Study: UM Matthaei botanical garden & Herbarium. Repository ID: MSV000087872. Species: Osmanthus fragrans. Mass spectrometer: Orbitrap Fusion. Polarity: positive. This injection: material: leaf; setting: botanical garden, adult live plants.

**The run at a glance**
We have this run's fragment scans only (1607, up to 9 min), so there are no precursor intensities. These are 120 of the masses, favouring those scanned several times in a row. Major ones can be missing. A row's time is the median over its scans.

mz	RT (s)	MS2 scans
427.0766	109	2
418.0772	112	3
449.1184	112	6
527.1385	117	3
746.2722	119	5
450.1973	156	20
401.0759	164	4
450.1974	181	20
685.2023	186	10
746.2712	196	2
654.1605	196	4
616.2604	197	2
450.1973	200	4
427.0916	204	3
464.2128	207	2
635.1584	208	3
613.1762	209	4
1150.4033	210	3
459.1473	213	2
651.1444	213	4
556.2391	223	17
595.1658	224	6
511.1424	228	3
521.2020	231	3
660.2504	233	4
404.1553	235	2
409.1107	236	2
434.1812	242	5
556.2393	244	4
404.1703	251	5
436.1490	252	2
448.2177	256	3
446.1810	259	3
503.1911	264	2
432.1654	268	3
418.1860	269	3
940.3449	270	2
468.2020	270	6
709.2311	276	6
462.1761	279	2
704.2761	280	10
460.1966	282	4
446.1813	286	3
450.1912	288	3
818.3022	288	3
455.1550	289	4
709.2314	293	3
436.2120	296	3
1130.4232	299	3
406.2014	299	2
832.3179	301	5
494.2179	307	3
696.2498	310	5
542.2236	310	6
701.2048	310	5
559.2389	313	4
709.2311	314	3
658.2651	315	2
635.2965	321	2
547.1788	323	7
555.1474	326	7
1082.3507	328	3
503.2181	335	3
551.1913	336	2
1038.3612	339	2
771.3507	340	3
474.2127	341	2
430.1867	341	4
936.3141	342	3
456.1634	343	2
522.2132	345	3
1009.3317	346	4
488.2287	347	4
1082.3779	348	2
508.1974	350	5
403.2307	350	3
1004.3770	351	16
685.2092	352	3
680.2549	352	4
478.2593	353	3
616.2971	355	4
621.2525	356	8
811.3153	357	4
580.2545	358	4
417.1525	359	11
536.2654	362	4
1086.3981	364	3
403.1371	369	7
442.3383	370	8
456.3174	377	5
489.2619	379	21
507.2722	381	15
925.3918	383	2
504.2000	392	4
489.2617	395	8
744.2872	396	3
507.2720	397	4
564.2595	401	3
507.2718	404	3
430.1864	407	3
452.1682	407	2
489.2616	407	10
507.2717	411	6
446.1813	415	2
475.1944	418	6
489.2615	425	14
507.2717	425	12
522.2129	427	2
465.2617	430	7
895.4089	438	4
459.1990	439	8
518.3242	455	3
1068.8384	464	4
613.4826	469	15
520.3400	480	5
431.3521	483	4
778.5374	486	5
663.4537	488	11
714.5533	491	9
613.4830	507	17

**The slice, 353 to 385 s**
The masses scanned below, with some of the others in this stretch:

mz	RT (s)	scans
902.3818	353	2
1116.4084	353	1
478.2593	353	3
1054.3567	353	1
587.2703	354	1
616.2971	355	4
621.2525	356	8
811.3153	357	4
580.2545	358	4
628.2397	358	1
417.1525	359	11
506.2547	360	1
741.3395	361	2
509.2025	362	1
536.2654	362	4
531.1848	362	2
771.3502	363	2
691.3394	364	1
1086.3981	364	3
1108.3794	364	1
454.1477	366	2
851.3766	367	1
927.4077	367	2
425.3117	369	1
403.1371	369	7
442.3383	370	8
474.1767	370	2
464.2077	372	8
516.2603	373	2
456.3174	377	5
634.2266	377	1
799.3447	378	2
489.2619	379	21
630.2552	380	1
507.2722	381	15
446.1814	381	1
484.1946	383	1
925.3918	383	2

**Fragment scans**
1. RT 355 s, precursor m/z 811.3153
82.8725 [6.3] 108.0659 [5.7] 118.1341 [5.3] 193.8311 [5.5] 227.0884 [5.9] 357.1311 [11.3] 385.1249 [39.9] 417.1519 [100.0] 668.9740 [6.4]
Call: Tentative composition C40H52NaO16+.
Fragment ions: m/z 227.0884 C9H16NaO5+ | m/z 357.1311 C18H22NaO6+ | m/z 385.1249 C19H22NaO7+ | m/z 417.1519 C20H26NaO8+

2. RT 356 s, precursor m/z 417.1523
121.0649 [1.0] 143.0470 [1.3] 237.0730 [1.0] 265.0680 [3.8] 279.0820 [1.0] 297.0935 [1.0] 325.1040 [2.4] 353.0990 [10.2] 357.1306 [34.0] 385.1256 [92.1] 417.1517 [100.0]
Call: C20H26NaO8+; most likely C20H26O8 as [M+Na]+. No structure assigned. Class: Phenols.
Fragment ions: m/z 265.0680 C11H14NaO6+ | m/z 357.1306 C18H22NaO6+ (loss of C2H4O2) | m/z 385.1256 C19H22NaO7+ (loss of CH4O) | m/z 417.1517 C20H26NaO8+ precursor

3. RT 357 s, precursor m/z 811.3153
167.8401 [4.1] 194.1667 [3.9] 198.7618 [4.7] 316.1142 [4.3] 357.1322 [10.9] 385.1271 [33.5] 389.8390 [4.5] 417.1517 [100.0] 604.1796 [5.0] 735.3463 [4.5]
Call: Appears at about the same time as scan 2, and together they fit one molecule, C20H26O8, as [M+Na]+ there and [2M+Na]+ here. That would make the ion C40H52NaO16+.
Fragment ions: m/z 417.1517 C20H26NaO8+

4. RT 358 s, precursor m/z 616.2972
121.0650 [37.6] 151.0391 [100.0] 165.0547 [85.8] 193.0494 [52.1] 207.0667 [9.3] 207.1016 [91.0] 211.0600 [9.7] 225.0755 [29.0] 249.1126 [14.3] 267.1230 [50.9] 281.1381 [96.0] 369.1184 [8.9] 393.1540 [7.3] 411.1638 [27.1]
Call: Tentative composition C29H46NO13+. A better scan would help confirm this.
Fragment ions: m/z 121.0650 C8H9O+ | m/z 151.0391 C8H7O3+ | m/z 165.0547 C9H9O3+ | m/z 193.0494 C10H9O4+ | m/z 207.1016 C12H15O3+ | m/z 211.0600 C10H11O5+ | m/z 225.0755 C11H13O5+ | m/z 249.1126 C14H17O4+ | m/z 267.1230 C14H19O5+ | m/z 281.1381 C15H21O5+ | m/z 369.1184 C17H21O9+ | m/z 393.1540 C20H25O8+ | m/z 411.1638 C20H27O9+

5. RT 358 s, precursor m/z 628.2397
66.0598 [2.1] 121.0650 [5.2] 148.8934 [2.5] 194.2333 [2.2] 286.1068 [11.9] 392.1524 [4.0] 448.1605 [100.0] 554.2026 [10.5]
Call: Tentative composition C32H38NO12+.
Fragment ions: m/z 121.0650 C8H9O+ | m/z 286.1068 C16H16NO4+ | m/z 448.1605 C22H26NO9+ | m/z 554.2026 C29H32NO10+ (loss of C3H6O2)

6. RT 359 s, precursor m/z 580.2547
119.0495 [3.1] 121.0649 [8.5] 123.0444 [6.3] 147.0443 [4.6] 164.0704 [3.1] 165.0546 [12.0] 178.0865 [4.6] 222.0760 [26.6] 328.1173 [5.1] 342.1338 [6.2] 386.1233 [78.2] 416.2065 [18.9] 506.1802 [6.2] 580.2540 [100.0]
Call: Ranked ion formulas (unconfirmed): C32H38NO9+, score 0.72. Under C32H38NO9+: assigned ions: 506.1802 C28H28NO8+, 416.2065 C23H30NO6+, 386.1233 C20H20NO7+, 342.1338 C19H20NO5+, 328.1173 C18H18NO5+, 222.0760 C11H12NO4+, 178.0865 C10H12NO2+, 165.0546 C9H9O3+, 147.0443 C9H7O2+, 123.0444 C7H7O2+, 121.0649 C8H9O+. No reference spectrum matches.

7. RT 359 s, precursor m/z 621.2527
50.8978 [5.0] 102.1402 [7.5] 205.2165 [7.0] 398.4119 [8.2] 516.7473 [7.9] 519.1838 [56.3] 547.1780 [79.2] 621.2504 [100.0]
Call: Tentative composition C29H42NaO13+.
Fragment ions: m/z 519.1838 C24H32NaO11+ | m/z 547.1780 C25H32NaO12+ (loss of C4H10O) | m/z 621.2504 C29H42NaO13+ precursor

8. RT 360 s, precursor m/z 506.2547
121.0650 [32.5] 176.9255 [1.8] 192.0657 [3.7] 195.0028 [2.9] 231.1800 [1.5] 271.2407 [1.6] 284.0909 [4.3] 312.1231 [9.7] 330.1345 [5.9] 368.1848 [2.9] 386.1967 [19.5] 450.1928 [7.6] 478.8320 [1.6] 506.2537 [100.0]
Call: Mass differences fit C4H8 to 450.1928. Low-mass fragments fit 121.0650 C8H9O+. Ranked ion formulas (unconfirmed): C30H36NO6+, score 0.50. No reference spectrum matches.

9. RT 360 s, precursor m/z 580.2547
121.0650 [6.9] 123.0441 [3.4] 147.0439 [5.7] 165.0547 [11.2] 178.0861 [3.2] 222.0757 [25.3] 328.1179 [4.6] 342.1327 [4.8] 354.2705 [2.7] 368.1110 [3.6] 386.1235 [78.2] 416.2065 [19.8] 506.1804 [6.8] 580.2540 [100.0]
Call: Ranked ion formulas (unconfirmed): C32H38NO9+, score 0.74. Under C32H38NO9+: fragments: 506.1804 C28H28NO8+, 416.2065 C23H30NO6+, 386.1235 C20H20NO7+, 342.1327 C19H20NO5+, 328.1179 C18H18NO5+, 222.0757 C11H12NO4+, 178.0861 C10H12NO2+, 165.0547 C9H9O3+, 147.0439 C9H7O2+, 123.0441 C7H7O2+, 121.0650 C8H9O+. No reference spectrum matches.

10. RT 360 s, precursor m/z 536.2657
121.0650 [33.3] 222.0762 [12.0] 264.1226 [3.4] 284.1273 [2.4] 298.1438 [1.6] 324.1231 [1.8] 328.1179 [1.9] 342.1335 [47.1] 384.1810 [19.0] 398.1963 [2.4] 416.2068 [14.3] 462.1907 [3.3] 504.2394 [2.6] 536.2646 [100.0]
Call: Low-mass fragments fit 121.0650 C8H9O+. Ranked ion formulas (unconfirmed): C31H38NO7+, score 0.30. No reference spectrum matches.

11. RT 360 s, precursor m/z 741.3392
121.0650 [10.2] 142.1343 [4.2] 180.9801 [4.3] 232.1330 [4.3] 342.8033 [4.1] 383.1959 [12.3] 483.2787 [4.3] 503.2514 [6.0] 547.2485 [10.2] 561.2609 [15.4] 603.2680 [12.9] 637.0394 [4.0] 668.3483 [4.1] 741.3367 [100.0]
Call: Low-mass fragments fit 142.1343 C7H16N3+, 121.0650 C8H9O+. Formula: undetermined. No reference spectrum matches.

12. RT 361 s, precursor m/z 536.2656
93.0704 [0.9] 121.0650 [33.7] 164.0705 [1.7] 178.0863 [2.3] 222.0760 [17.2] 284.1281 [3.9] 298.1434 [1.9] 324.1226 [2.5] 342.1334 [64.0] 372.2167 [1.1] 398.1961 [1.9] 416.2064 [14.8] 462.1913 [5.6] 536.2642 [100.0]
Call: Low-mass fragments fit 121.0650 C8H9O+. Ranked ion formulas (unconfirmed): C31H38NO7+, score 0.39. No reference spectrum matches.

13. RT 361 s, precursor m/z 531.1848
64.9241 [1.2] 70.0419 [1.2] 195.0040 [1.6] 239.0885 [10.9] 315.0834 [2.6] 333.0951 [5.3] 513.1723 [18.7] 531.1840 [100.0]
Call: C25H32NaO11+; most likely C25H32O11 as [M+Na]+. No structure assigned.
Candidates for C25H32O11 [M+Na]+, with the chance of each: CC1CCC(C(COC2OC(COC(=O)C=Cc3ccccc3)C(O)C(O)C2O)C(=O)O)C1C(=O)O 0.12 | not listed 0.88
Fragment ions: m/z 239.0885 C10H16NaO5+ | m/z 315.0834 C15H16NaO6+ | m/z 333.0951 C15H18NaO7+ | m/z 513.1723 C25H30NaO10+ (loss of H2O) | m/z 531.1840 C25H32NaO11+ precursor

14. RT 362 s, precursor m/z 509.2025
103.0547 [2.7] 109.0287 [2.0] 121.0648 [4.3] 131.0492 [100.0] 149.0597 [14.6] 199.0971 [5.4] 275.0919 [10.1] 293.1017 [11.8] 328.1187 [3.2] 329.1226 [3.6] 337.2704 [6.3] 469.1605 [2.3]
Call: Elutes with scan 13, and the two masses fit one molecule, C25H32O11, as [M+Na]+ there and [M+H]+ here. So this ion is probably C25H33O11+.
Fragment ions: m/z 121.0648 C8H9O+ | m/z 131.0492 C9H7O+ | m/z 149.0597 C9H9O2+ | m/z 199.0971 C10H15O4+ | m/z 275.0919 C15H15O5+ | m/z 293.1017 C15H17O6+

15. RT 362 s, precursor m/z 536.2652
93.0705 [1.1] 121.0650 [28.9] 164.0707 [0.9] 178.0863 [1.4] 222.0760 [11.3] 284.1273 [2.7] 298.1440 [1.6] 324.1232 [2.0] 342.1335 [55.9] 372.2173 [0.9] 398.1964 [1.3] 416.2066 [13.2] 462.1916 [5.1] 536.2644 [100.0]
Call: Ranked ion formulas (unconfirmed): C31H38NO7+, score 0.70. The first would be C31H37NO7 as [M+H]+. Under C31H38NO7+: peaks explained: 462.1916 C27H28NO6+, 416.2066 C23H30NO6+, 342.1335 C19H20NO5+, 284.1273 C17H18NO3+, 222.0760 C11H12NO4+, 121.0650 C8H9O+. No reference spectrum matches.

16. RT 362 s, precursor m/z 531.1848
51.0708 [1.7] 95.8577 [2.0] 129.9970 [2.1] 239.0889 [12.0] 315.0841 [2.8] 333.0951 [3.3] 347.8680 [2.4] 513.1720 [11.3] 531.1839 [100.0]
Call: C25H32NaO11+; most likely C25H32O11 as [M+Na]+. No structure assigned.
Candidates for C25H32O11 [M+Na]+, with the chance of each: CC1CCC(C(COC2OC(COC(=O)C=Cc3ccccc3)C(O)C(O)C2O)C(=O)O)C1C(=O)O 0.11 | not listed 0.89
Fragment ions: m/z 239.0889 C10H16NaO5+ | m/z 315.0841 C15H16NaO6+ | m/z 333.0951 C15H18NaO7+ | m/z 513.1720 C25H30NaO10+ (loss of H2O) | m/z 531.1839 C25H32NaO11+ precursor

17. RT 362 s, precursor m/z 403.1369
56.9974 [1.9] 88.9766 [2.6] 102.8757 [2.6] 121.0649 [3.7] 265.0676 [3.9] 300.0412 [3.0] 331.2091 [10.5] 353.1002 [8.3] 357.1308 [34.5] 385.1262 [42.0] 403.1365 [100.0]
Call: Mass differences fit H2O to 385.1262, CH2O2 to 357.1308. Ranked ion formulas (unconfirmed): C19H24NaO8+, score 0.71; C19H22F3O6+, score 0.18. The first would be C19H24O8 as [M+Na]+. Under C19H24NaO8+: assigned ions: 385.1262 C19H22NaO7+, 357.1308 C18H22NaO6+, 265.0676 C11H14NaO6+, 121.0649 C8H9O+, 56.9974 C2HO2+. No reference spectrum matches.

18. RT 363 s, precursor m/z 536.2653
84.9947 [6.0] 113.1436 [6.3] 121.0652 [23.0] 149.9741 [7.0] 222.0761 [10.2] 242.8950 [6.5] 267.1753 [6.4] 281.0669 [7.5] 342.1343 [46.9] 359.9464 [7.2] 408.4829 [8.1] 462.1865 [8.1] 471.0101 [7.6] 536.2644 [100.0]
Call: Low-mass fragments fit 121.0652 C8H9O+. Ranked ion formulas (unconfirmed): C26H43NNaO7S+, score 0.16. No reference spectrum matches.

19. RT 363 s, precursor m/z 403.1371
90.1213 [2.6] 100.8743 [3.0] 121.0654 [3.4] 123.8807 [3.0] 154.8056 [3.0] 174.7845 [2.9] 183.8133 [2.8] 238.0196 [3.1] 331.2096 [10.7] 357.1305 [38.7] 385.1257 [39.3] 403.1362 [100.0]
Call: Mass differences fit H2O to 385.1257. Ranked ion formulas (unconfirmed): C14H28O11P+, score 0.50. The first would be C14H27O11P as [M+H]+. Under C14H28O11P+: peaks explained: 385.1257 C14H26O10P+, 357.1305 C13H26O9P+, 121.0654 C8H9O+. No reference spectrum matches.

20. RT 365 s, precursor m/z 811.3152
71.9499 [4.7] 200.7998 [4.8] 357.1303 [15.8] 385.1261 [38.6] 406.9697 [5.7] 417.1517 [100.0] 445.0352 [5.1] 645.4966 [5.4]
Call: Elutes with scan 2, and the two masses fit one molecule, C20H26O8, as [M+Na]+ there and [2M+Na]+ here. So this ion is probably C40H52NaO16+.
Fragment ions: m/z 357.1303 C18H22NaO6+ | m/z 385.1261 C19H22NaO7+ | m/z 406.9697 C10H8NaO16+ | m/z 417.1517 C20H26NaO8+

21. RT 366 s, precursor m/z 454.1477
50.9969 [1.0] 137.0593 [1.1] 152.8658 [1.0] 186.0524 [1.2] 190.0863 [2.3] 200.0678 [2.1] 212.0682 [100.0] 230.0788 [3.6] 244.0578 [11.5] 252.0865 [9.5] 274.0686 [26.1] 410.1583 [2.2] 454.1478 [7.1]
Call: Ranked ion formulas (unconfirmed): C22H25NNaO8+, score 0.55. The first would be C22H25NO8 as [M+Na]+. Under C22H25NNaO8+: fragments: 274.0686 C12H13NNaO5+, 252.0865 C12H14NO5+, 244.0578 C11H11NNaO4+, 212.0682 C11H11NNaO2+. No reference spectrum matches.

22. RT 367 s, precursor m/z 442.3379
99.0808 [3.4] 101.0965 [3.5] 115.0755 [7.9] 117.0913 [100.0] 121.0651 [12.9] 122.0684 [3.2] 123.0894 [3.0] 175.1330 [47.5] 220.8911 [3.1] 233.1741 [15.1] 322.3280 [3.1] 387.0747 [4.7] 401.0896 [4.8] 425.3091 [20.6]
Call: [M+NH4]+ of C21H44O8, probably PPG (7), CC(O)COC(C)COC(C)COC(C)COC(C)COC(C)COC(C)CO.
Candidates for C21H44O8 [M+NH4]+, with the chance of each: PPG (7), CC(O)COC(C)COC(C)COC(C)COC(C)COC(C)COC(C)CO 0.75 | CC(O)COCC(C)OCC(C)OCC(C)OCC(C)OCC(C)OCC(C)O 0.04 | not listed 0.21
Fragment ions: m/z 115.0755 C6H11O2+ | m/z 117.0913 C6H13O2+ | m/z 121.0651 C8H9O+ | m/z 175.1330 C9H19O3+ | m/z 233.1741 C12H25O4+

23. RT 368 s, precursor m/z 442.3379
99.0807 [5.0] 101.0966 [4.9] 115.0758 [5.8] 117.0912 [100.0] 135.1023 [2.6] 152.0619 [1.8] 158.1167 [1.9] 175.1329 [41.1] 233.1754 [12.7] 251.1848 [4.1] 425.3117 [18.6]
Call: [M+NH4]+ of C21H44O8, probably PPG (7), CC(O)COC(C)COC(C)COC(C)COC(C)COC(C)COC(C)CO.
Candidates for C21H44O8 [M+NH4]+, with the chance of each: PPG (7), CC(O)COC(C)COC(C)COC(C)COC(C)COC(C)COC(C)CO 0.76 | CC(O)COCC(C)OCC(C)OCC(C)OCC(C)OCC(C)OCC(C)O 0.04 | not listed 0.20
Fragment ions: m/z 99.0807 C6H11O+ | m/z 101.0966 C6H13O+ | m/z 115.0758 C6H11O2+ | m/z 117.0912 C6H13O2+ | m/z 175.1329 C9H19O3+ | m/z 233.1754 C12H25O4+ | m/z 251.1848 C12H27O5+ | m/z 425.3117 C21H45O8+ (loss of NH3)

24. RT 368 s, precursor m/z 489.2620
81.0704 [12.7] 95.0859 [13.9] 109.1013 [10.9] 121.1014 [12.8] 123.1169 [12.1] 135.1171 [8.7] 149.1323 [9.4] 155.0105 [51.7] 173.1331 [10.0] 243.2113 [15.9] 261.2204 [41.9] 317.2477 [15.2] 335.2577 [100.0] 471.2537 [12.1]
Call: Tentative composition C24H42O8P+.
Fragment ions: m/z 81.0704 C6H9+ | m/z 95.0859 C7H11+ | m/z 109.1013 C8H13+ | m/z 121.1014 C9H13+ | m/z 123.1169 C9H15+ | m/z 135.1171 C10H15+ | m/z 149.1323 C11H17+ | m/z 155.0105 C3H8O5P+ | m/z 173.1331 C13H17+ | m/z 243.2113 C18H27+ | m/z 317.2477 C21H33O2+ | m/z 335.2577 C21H35O3+

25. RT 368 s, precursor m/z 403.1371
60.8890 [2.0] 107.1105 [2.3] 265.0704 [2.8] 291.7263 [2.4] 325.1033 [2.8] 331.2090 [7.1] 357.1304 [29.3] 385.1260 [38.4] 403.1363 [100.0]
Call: Mass differences fit H2O to 385.1260. Ranked ion formulas (unconfirmed): C19H24NaO8+, score 0.51; C16H28KO9+, score 0.31; C19H22F3O6+, score 0.13. The first would be C19H24O8 as [M+Na]+. Under C19H24NaO8+: peaks explained: 385.1260 C19H22NaO7+, 357.1304 C18H22NaO6+, 265.0704 C13H13O6+. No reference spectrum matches.

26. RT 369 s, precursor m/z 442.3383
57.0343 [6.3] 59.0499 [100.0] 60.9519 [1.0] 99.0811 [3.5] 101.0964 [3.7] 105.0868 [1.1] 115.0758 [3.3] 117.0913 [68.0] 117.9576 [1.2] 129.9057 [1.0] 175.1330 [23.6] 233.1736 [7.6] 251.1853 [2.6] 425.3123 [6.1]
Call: [M+NH4]+ of C21H44O8, probably PPG (7), CC(O)COC(C)COC(C)COC(C)COC(C)COC(C)COC(C)CO.
Candidates for C21H44O8 [M+NH4]+, with the chance of each: PPG (7), CC(O)COC(C)COC(C)COC(C)COC(C)COC(C)COC(C)CO 0.86 | CC(O)COCC(C)OCC(C)OCC(C)OCC(C)OCC(C)OCC(C)O 0.03 | not listed 0.11
Fragment ions: m/z 57.0343 C3H5O+ | m/z 59.0499 C3H7O+ | m/z 117.0913 C6H13O2+ | m/z 175.1330 C9H19O3+ | m/z 425.3123 C21H45O8+ (loss of NH3)

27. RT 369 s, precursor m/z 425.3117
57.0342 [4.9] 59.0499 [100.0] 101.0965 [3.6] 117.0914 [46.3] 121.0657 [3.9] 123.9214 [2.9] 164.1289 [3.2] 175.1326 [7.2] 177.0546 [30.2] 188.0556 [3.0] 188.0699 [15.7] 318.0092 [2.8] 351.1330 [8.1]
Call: Appears at about the same time as scan 22, and together they fit one molecule, C21H44O8, as [M+NH4]+ there and [M+H]+ here. [M+H]+ of C21H44O8, probably PPG (7), CC(O)COC(C)COC(C)COC(C)COC(C)COC(C)COC(C)CO.
Candidates for C21H44O8 [M+H]+, with the chance of each: PPG (7), CC(O)COC(C)COC(C)COC(C)COC(C)COC(C)COC(C)CO 0.71 | not listed 0.29
Fragment ions: m/z 57.0342 C3H5O+ | m/z 59.0499 C3H7O+ | m/z 117.0914 C6H13O2+ | m/z 175.1326 C9H19O3+

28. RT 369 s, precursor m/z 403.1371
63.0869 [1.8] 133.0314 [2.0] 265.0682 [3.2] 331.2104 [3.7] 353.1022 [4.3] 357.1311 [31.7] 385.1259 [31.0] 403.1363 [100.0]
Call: Mass differences fit H2O to 385.1259, CH2O2 to 357.1311. Ranked ion formulas (unconfirmed): C19H24NaO8+, score 0.46. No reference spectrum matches.

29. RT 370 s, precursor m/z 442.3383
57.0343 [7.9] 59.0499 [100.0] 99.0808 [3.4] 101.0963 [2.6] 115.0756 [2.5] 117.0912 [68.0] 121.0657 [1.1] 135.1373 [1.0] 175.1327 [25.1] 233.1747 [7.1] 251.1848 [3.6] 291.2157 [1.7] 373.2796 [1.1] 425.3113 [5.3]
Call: [M+NH4]+ of C21H44O8, probably PPG (7), CC(O)COC(C)COC(C)COC(C)COC(C)COC(C)COC(C)CO.
Candidates for C21H44O8 [M+NH4]+, with the chance of each: PPG (7), CC(O)COC(C)COC(C)COC(C)COC(C)COC(C)COC(C)CO 0.86 | CC(O)COCC(C)OCC(C)OCC(C)OCC(C)OCC(C)OCC(C)O 0.03 | not listed 0.11
Fragment ions: m/z 57.0343 C3H5O+ | m/z 59.0499 C3H7O+ | m/z 117.0912 C6H13O2+ | m/z 175.1327 C9H19O3+ | m/z 233.1747 C12H25O4+ | m/z 425.3113 C21H45O8+ (loss of NH3)

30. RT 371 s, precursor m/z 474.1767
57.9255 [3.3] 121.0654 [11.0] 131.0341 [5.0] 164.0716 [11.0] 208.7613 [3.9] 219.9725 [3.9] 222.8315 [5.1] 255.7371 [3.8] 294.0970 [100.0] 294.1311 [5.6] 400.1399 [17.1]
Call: Ranked ion formulas (unconfirmed): C24H28NO9+, score 0.66. Under C24H28NO9+: fragments: 400.1399 C21H22NO7+, 294.0970 C14H16NO6+, 164.0716 C9H10NO2+, 131.0341 C5H7O4+, 121.0654 C8H9O+. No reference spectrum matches.

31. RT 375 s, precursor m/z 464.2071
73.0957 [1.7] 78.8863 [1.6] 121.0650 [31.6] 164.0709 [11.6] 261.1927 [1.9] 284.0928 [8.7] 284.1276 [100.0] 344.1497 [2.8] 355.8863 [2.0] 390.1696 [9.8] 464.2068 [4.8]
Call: The ion is C27H30NO6+.
Fragment ions: m/z 121.0650 C8H9O+ | m/z 164.0709 C9H10NO2+ | m/z 284.0928 C16H14NO4+ | m/z 284.1276 C17H18NO3+ | m/z 390.1696 C24H24NO4+ (loss of C3H6O2) | m/z 464.2068 C27H30NO6+ precursor

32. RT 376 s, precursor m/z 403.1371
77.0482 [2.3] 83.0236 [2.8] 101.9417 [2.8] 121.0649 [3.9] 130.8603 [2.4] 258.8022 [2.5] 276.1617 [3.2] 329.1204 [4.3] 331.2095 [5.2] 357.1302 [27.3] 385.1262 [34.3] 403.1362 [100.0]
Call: Mass differences fit H2O to 385.1262. Low-mass fragments fit 121.0649 C8H9O+, 83.0236 C3H3N2O+. Ranked ion formulas (unconfirmed): C19H24NaO8+, score 0.48; C17H19N6O6+, score 0.19. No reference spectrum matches.

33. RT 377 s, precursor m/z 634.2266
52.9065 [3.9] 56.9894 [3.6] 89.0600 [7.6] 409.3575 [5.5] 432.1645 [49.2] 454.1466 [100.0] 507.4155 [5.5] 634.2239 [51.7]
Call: Low-mass fragments fit 89.0600 C4H9O2+. Ranked ion formulas (unconfirmed): C27H41NO14P+, score 0.26; C32H37NNaO11+, score 0.16. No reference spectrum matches.

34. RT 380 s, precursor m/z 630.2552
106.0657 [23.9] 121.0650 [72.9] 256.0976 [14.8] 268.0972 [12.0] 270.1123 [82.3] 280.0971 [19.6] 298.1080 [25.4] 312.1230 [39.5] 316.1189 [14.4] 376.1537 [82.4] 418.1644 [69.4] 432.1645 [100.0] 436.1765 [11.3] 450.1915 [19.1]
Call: Tentative composition C32H40NO12+.
Fragment ions: m/z 106.0657 C7H8N+ | m/z 121.0650 C8H9O+ | m/z 256.0976 C15H14NO3+ | m/z 268.0972 C16H14NO3+ | m/z 270.1123 C16H16NO3+ | m/z 280.0971 C17H14NO3+ | m/z 298.1080 C17H16NO4+ | m/z 312.1230 C18H18NO4+ | m/z 316.1189 C17H18NO5+ | m/z 376.1537 C23H22NO4+ | m/z 418.1644 C25H24NO5+ | m/z 432.1645 C22H26NO8+ | m/z 436.1765 C25H26NO6+ | m/z 450.1915 C26H28NO6+

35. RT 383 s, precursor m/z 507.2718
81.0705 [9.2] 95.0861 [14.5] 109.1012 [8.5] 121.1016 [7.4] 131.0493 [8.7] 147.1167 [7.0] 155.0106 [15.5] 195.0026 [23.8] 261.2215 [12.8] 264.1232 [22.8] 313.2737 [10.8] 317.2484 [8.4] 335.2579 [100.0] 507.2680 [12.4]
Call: Likely the lipid LPG 18:3 (C24H43O9P, [M+H]+).
Fragment ions: m/z 81.0705 C6H9+ | m/z 95.0861 C7H11+ | m/z 109.1012 C8H13+ | m/z 121.1016 C9H13+ | m/z 131.0493 C9H7O+ | m/z 147.1167 C11H15+ | m/z 155.0106 C3H8O5P+ | m/z 261.2215 C18H29O+ | m/z 313.2737 C19H37O3+ | m/z 317.2484 C21H33O2+ | m/z 335.2579 C21H35O3+ | m/z 507.2680 C24H44O9P+ precursor

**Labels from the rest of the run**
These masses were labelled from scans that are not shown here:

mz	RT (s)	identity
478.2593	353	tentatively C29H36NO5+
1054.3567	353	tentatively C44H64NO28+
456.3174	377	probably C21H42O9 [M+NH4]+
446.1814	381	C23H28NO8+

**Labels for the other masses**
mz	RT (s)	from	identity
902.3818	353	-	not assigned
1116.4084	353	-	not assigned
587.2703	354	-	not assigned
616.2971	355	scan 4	tentatively C29H46NO13+
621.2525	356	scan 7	tentatively C29H42NaO13+
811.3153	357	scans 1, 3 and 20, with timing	probably [2M+Na]+ of the molecule that gives 417.1525 (C20H26O8)
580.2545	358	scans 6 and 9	not assigned
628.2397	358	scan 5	tentatively C32H38NO12+
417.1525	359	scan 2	probably C20H26O8 [M+Na]+
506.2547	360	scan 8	not assigned
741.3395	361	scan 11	not assigned
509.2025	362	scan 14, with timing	probably [M+H]+ of the molecule that gives 531.1848 (C25H32O11)
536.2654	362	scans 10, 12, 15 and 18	not assigned
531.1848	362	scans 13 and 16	probably C25H32O11 [M+Na]+
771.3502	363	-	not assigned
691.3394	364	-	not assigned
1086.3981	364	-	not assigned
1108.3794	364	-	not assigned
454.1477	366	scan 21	not assigned
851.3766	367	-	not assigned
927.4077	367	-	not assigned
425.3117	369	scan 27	likely PPG (7), C21H44O8 [M+H]+, usually a lab contaminant
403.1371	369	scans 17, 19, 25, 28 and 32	not assigned
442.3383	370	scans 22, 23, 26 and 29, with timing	probably [M+NH4]+ of the molecule that gives 425.3117 (likely PPG (7)), usually a lab contaminant
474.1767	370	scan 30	not assigned
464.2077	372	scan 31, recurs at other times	C27H30NO6+ (perhaps background, or a peak's tail)
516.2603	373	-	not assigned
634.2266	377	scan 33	not assigned
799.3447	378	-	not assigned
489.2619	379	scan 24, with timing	probably [M+H-H2O]+ of the molecule that gives 507.2722 (likely LPG 18:3)
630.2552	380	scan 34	tentatively C32H40NO12+
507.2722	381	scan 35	likely LPG 18:3, C24H43O9P [M+H]+
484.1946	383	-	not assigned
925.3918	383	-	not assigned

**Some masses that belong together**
- At 359 s, 2 masses probably come from one molecule, C20H26O8: 417.1525 [M+Na]+ and 811.3153 [2M+Na]+.
- At 362 s, 2 masses probably come from one molecule, C25H32O11: 531.1848 [M+Na]+ and 509.2025 [M+H]+.
- At 369 s, 2 masses probably come from one molecule, likely PPG (7) (C21H44O8), usually a lab contaminant: 425.3117 [M+H]+ and 442.3383 [M+NH4]+.
- At 381 s, 2 masses probably come from one molecule, likely LPG 18:3 (C24H43O9P): 507.2722 [M+H]+ and 489.2619 [M+H-H2O]+.